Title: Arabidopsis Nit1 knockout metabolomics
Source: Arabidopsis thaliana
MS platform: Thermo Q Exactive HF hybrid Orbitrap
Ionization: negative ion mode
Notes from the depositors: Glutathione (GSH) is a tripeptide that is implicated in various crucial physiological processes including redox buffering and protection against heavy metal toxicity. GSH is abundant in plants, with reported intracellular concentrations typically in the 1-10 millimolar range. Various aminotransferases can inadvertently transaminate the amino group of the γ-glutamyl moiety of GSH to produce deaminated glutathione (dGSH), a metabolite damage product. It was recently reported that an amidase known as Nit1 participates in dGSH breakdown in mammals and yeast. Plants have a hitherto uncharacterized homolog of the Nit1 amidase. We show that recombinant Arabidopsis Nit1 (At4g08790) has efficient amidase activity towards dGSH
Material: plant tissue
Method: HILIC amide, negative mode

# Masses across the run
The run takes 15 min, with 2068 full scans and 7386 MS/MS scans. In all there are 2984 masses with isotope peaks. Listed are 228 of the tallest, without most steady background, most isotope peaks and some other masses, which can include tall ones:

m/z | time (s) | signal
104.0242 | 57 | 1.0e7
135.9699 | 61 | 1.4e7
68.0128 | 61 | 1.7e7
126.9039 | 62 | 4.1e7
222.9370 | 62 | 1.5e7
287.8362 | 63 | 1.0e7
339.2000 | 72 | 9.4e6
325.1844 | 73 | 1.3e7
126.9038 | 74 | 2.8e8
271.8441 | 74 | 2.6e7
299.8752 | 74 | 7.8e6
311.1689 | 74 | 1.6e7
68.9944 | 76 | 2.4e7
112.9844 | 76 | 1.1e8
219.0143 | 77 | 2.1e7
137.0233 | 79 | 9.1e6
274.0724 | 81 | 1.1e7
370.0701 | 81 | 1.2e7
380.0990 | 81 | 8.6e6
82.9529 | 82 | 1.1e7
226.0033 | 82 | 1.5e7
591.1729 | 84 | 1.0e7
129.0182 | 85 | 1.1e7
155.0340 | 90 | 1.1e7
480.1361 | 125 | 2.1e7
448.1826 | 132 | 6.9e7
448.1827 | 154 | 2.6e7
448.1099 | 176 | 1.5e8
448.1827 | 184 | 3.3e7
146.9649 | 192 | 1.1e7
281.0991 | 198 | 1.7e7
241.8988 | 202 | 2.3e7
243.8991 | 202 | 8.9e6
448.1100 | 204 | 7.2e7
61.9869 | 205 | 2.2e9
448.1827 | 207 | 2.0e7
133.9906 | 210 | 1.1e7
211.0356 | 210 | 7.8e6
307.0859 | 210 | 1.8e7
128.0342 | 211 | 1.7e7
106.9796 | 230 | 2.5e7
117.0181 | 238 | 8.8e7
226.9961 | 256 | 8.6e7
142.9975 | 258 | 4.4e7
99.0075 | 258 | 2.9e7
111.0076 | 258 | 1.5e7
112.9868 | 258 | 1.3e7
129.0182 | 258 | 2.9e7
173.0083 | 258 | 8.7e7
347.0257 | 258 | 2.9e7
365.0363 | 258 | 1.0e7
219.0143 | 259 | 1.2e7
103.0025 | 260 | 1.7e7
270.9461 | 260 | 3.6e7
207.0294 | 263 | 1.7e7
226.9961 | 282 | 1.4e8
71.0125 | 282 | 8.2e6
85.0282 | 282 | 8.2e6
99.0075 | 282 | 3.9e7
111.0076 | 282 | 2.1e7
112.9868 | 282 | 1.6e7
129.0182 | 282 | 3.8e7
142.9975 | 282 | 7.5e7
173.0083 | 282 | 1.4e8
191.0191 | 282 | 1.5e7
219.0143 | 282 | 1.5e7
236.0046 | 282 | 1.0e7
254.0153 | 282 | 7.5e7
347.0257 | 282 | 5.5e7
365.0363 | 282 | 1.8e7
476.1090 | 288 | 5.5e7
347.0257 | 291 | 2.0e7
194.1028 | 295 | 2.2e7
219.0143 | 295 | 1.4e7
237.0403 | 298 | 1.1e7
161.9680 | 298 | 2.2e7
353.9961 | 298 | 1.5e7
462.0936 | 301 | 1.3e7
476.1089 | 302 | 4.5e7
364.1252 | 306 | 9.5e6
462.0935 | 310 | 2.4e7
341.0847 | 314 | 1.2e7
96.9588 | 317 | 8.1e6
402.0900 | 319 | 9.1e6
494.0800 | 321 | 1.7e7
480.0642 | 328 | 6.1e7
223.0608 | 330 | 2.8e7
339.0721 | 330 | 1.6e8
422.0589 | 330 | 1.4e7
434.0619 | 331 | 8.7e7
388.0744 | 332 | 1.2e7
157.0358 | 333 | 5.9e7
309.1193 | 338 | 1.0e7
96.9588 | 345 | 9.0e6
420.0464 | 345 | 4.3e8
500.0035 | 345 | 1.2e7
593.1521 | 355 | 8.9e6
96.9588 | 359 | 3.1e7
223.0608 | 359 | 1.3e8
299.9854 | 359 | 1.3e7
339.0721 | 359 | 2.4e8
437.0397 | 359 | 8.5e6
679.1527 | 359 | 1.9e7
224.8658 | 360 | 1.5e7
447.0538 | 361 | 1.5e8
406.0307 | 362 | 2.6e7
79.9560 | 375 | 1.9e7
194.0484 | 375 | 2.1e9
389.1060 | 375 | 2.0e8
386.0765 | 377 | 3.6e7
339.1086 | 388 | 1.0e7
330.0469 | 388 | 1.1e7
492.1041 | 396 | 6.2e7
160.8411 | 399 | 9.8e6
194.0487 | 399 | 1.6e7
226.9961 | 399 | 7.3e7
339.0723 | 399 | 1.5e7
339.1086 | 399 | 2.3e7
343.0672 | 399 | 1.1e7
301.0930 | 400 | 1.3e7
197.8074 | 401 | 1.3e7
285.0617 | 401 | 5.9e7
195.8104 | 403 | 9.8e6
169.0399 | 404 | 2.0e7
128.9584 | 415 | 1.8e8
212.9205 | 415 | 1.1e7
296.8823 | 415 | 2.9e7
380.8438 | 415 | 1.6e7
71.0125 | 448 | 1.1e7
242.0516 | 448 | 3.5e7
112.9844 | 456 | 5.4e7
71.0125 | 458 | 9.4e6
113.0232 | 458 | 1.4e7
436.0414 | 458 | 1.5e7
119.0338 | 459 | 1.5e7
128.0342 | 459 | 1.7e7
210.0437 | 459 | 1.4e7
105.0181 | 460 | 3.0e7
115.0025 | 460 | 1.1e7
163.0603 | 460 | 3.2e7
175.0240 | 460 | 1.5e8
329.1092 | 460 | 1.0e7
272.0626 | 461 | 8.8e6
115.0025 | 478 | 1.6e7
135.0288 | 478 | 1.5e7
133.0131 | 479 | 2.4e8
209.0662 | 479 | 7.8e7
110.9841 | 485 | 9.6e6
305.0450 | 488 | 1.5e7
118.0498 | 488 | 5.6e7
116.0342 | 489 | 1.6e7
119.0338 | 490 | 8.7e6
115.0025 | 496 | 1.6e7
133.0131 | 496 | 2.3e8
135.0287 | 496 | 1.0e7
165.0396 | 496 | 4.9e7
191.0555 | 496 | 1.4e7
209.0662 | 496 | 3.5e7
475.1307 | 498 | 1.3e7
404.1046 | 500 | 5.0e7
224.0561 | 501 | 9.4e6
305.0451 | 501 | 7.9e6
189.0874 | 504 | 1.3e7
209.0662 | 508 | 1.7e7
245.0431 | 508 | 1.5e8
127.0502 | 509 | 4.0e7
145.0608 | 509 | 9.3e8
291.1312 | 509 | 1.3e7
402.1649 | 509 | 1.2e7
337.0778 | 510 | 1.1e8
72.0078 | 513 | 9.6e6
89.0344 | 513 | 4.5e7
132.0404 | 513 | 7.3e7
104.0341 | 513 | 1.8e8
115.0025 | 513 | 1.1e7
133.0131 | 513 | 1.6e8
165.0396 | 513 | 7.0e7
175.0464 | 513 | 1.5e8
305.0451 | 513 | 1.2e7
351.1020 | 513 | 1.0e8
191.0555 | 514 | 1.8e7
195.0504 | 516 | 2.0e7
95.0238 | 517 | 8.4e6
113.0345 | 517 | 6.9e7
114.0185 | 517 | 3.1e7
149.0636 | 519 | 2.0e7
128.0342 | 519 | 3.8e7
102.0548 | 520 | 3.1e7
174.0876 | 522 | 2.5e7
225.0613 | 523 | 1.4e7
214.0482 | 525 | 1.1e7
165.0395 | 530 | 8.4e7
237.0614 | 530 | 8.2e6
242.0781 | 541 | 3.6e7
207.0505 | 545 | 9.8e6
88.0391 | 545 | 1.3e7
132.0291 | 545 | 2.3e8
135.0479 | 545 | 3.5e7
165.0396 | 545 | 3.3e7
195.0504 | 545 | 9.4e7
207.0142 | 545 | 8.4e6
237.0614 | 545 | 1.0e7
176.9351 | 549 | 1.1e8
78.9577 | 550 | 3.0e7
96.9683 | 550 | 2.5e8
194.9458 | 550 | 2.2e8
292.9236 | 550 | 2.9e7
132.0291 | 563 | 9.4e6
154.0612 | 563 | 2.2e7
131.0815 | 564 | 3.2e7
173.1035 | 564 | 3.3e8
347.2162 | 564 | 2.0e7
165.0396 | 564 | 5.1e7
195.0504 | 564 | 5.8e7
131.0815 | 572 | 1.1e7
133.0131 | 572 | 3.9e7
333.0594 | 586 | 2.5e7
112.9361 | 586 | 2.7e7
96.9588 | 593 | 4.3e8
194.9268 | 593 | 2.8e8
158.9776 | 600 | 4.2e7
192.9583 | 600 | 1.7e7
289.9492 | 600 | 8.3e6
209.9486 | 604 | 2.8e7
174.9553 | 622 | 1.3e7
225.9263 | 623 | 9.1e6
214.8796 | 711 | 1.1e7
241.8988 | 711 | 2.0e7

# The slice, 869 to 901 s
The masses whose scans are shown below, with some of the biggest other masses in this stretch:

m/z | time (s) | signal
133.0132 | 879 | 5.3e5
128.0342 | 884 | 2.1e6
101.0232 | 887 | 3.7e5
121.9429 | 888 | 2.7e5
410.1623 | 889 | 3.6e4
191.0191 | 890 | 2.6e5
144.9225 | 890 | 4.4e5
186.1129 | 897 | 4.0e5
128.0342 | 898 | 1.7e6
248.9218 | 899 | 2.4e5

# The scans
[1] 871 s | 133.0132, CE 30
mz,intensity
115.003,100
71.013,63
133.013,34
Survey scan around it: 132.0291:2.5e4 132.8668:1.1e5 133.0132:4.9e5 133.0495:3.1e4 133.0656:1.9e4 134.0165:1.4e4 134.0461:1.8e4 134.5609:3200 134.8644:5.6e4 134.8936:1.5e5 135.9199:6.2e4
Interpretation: Composition C4H5O5-; not identified further. Confidence 0.92.
Annotated peaks: m/z 133.013 C4H5O5- (precursor); m/z 115.003 C4H3O4-; m/z 71.013 C3H3O2-

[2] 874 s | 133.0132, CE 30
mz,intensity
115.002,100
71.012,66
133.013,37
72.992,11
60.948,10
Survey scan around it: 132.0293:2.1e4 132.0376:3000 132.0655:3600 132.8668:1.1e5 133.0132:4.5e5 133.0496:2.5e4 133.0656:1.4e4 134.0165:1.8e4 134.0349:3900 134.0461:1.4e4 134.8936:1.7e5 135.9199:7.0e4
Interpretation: Composition C4H5O5-; not identified further. Confidence 0.92.
Annotated peaks: m/z 133.013 C4H5O5- (precursor); m/z 115.002 C4H3O4-; m/z 72.992 C2HO3-; m/z 71.012 C3H3O2-

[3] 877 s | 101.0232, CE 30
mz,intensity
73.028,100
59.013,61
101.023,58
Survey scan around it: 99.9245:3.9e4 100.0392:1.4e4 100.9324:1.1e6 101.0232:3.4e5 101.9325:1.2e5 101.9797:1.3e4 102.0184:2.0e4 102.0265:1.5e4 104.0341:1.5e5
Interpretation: Composition C4H5O3-; not identified further. Confidence 0.91.
Annotated peaks: m/z 101.023 C4H5O3- (precursor); m/z 73.028 C3H5O2-; m/z 59.013 C2H3O2-

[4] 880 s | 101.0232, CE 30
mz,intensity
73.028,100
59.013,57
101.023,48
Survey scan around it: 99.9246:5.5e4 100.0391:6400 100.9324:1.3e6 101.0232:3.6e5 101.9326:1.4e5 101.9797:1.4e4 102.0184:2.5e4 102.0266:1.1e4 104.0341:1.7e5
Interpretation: Composition C4H5O3-; not identified further. Confidence 0.91.
Annotated peaks: m/z 101.023 C4H5O3- (precursor); m/z 73.028 C3H5O2-; m/z 59.013 C2H3O2-

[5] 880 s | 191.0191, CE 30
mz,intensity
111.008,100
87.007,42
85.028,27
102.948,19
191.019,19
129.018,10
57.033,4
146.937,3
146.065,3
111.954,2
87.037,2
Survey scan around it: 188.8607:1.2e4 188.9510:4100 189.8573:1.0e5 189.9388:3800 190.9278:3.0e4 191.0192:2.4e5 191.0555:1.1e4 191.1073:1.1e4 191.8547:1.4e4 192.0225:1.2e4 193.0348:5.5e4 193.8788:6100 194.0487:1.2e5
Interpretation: [M-H]-, C6H8O7, OC(=O)CC(O)(CC(=O)O)C(=O)O, Citric acid [level 2]. Belongs to Carboxylic acids and derivatives.
Annotated peaks: m/z 191.019 C6H7O7- (precursor); m/z 129.018 C5H5O4-; m/z 111.008 C5H3O3-; m/z 87.007 C3H3O3-; m/z 85.028 C4H5O2-; m/z 57.033 C3H5O-

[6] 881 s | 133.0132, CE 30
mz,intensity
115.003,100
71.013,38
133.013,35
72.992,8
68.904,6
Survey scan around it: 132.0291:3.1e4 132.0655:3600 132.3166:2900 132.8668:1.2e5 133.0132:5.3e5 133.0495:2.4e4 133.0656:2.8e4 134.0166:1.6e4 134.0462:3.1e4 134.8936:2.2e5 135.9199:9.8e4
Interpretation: Composition C4H5O5-; not identified further. Confidence 0.92.
Annotated peaks: m/z 133.013 C4H5O5- (precursor); m/z 115.003 C4H3O4-; m/z 72.992 C2HO3-; m/z 71.013 C3H3O2-

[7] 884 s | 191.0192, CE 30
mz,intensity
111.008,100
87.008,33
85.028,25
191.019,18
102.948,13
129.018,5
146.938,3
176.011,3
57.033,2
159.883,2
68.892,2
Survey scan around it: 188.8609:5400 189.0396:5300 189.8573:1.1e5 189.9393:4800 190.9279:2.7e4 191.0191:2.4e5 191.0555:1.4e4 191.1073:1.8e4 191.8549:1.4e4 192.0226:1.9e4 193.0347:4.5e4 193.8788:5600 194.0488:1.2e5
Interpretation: C6H8O7, seen as [M-H]-. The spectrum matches Citric acid, O=C(O)CC(O)(CC(=O)O)C(=O)O (MSI level 2). (Carboxylic acids and derivatives).
Annotated peaks: m/z 191.019 C6H7O7- (precursor); m/z 129.018 C5H5O4-; m/z 111.008 C5H3O3-; m/z 87.008 C3H3O3-; m/z 85.028 C4H5O2-; m/z 57.033 C3H5O-

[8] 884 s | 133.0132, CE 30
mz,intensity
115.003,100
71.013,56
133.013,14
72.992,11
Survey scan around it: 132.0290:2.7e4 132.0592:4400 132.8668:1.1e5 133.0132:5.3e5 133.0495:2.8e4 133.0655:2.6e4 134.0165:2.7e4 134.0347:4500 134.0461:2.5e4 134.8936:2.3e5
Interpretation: Composition C4H5O5-; not identified further. Confidence 0.92.
Annotated peaks: m/z 133.013 C4H5O5- (precursor); m/z 115.003 C4H3O4-; m/z 72.992 C2HO3-; m/z 71.013 C3H3O2-

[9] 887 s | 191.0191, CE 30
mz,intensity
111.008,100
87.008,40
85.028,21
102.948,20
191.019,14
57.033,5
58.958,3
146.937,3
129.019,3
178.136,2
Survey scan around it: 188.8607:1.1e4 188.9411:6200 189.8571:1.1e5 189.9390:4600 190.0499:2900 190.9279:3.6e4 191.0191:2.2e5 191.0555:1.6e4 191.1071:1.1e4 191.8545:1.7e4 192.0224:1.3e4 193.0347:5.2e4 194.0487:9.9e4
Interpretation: [M-H]-, C6H8O7, O=C(O)C(O)(CC(=O)O)CC(=O)O, Citric acid [level 2]. Belongs to Carboxylic acids and derivatives.
Annotated peaks: m/z 191.019 C6H7O7- (precursor); m/z 129.019 C5H5O4-; m/z 111.008 C5H3O3-; m/z 87.008 C3H3O3-; m/z 85.028 C4H5O2-; m/z 57.033 C3H5O-

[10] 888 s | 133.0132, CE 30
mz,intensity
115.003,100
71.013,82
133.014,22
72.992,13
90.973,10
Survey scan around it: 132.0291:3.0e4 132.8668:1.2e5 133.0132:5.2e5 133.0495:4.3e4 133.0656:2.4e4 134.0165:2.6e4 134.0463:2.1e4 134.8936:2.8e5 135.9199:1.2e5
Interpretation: Composition C4H5O5-; not identified further. Confidence 0.92.
Annotated peaks: m/z 133.014 C4H5O5- (precursor); m/z 115.003 C4H3O4-; m/z 72.992 C2HO3-; m/z 71.013 C3H3O2-

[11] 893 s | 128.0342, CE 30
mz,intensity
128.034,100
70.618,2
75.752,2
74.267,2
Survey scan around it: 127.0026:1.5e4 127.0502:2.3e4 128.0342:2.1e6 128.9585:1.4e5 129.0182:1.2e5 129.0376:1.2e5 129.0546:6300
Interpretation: Composition C5H6NO3-; not identified further. This scan alone may not settle the call.

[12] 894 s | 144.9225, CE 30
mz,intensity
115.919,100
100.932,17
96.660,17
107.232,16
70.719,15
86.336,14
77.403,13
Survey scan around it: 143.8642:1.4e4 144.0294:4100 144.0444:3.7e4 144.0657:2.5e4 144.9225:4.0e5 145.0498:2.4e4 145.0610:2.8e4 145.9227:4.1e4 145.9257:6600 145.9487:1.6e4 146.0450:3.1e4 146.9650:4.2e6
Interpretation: Reads as inorganic or metal-containing ion. Confidence 0.80.

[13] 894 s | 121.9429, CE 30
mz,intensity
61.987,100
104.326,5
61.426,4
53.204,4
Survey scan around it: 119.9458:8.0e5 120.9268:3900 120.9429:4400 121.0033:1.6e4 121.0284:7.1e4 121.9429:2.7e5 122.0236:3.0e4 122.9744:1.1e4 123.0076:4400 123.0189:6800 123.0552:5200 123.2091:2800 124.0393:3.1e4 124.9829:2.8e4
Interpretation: Reads as inorganic or metal-containing ion. This scan alone may not settle the call. Confidence 0.69.

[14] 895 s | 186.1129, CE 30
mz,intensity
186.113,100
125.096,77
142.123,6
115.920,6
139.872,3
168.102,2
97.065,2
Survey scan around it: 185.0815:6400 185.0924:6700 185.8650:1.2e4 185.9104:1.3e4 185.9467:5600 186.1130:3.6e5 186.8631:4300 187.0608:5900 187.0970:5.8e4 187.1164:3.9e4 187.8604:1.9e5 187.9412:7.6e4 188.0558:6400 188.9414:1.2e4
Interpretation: Tentatively 9-amino-9-oxononanoic acid, NC(=O)CCCCCCCC(=O)O (C9H17NO3, [M-H]-). Confidence 0.50. Likely class: Fatty Acyls.
Possible structures for C9H17NO3 [M-H]- (probability): 9-amino-9-oxononanoic acid, NC(=O)CCCCCCCC(=O)O 50%; 8-amino-2-methyl-8-oxooctanoic acid, CC(CCCCCC(N)=O)C(=O)O 4%; other 46%
Annotated peaks: m/z 186.113 C9H16NO3- (precursor); m/z 142.123 C8H16NO-; m/z 125.096 C8H13O-

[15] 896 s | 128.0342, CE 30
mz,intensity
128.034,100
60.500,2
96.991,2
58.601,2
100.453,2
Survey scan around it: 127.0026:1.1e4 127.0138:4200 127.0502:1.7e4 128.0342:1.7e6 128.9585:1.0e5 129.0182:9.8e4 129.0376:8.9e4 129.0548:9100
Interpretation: Composition C5H6NO3-; not identified further. This scan alone may not settle the call.

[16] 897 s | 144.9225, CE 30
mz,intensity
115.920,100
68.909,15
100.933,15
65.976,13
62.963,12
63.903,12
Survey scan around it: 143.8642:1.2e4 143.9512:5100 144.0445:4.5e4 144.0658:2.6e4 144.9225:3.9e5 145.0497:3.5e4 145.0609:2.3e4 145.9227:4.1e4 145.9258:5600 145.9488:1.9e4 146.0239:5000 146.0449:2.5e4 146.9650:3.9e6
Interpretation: Reads as inorganic or metal-containing ion. This scan alone may not settle the call. Confidence 0.69.

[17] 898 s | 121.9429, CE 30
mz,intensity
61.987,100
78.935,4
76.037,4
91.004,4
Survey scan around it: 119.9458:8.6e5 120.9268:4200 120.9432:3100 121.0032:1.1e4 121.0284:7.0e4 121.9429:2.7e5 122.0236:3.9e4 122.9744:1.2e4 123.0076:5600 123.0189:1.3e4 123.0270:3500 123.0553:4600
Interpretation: Reads as inorganic or metal-containing ion. Confidence 0.65.

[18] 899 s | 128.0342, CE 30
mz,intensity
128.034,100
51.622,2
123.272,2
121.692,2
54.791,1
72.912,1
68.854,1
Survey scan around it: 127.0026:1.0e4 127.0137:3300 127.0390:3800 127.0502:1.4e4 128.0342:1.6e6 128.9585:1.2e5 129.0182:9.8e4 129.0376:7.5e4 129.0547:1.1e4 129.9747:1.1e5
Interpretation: Ion formula probably C5H6NO3-. This scan alone may not settle the call.

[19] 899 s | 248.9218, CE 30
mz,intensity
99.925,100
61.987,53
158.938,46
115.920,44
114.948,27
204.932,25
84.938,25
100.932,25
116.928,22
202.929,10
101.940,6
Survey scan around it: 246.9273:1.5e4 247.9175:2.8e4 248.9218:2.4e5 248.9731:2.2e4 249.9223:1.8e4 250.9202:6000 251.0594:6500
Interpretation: Reads as inorganic or metal-containing ion. Confidence 0.80.

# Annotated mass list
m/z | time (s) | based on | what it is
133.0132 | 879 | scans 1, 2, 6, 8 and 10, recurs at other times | C4H5O5- (perhaps background, or a peak's tail)
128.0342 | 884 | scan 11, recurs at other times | probably C5H6NO3- (perhaps background, or a peak's tail)
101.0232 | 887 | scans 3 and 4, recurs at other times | C4H5O3- (perhaps background, or a peak's tail)
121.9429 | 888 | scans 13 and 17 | probably an inorganic or metal-containing ion
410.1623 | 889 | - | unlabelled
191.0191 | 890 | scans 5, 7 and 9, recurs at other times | putatively Citric acid, C6H8O7 [M-H]- (perhaps background, or a peak's tail)
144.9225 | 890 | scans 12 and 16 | probably an inorganic or metal-containing ion
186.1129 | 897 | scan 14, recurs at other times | tentatively 9-amino-9-oxononanoic acid, C9H17NO3 [M-H]- (perhaps background, or a peak's tail)
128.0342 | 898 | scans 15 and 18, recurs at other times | probably C5H6NO3- (perhaps background, or a peak's tail)
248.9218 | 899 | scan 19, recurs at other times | probably an inorganic or metal-containing ion (perhaps background, or a peak's tail)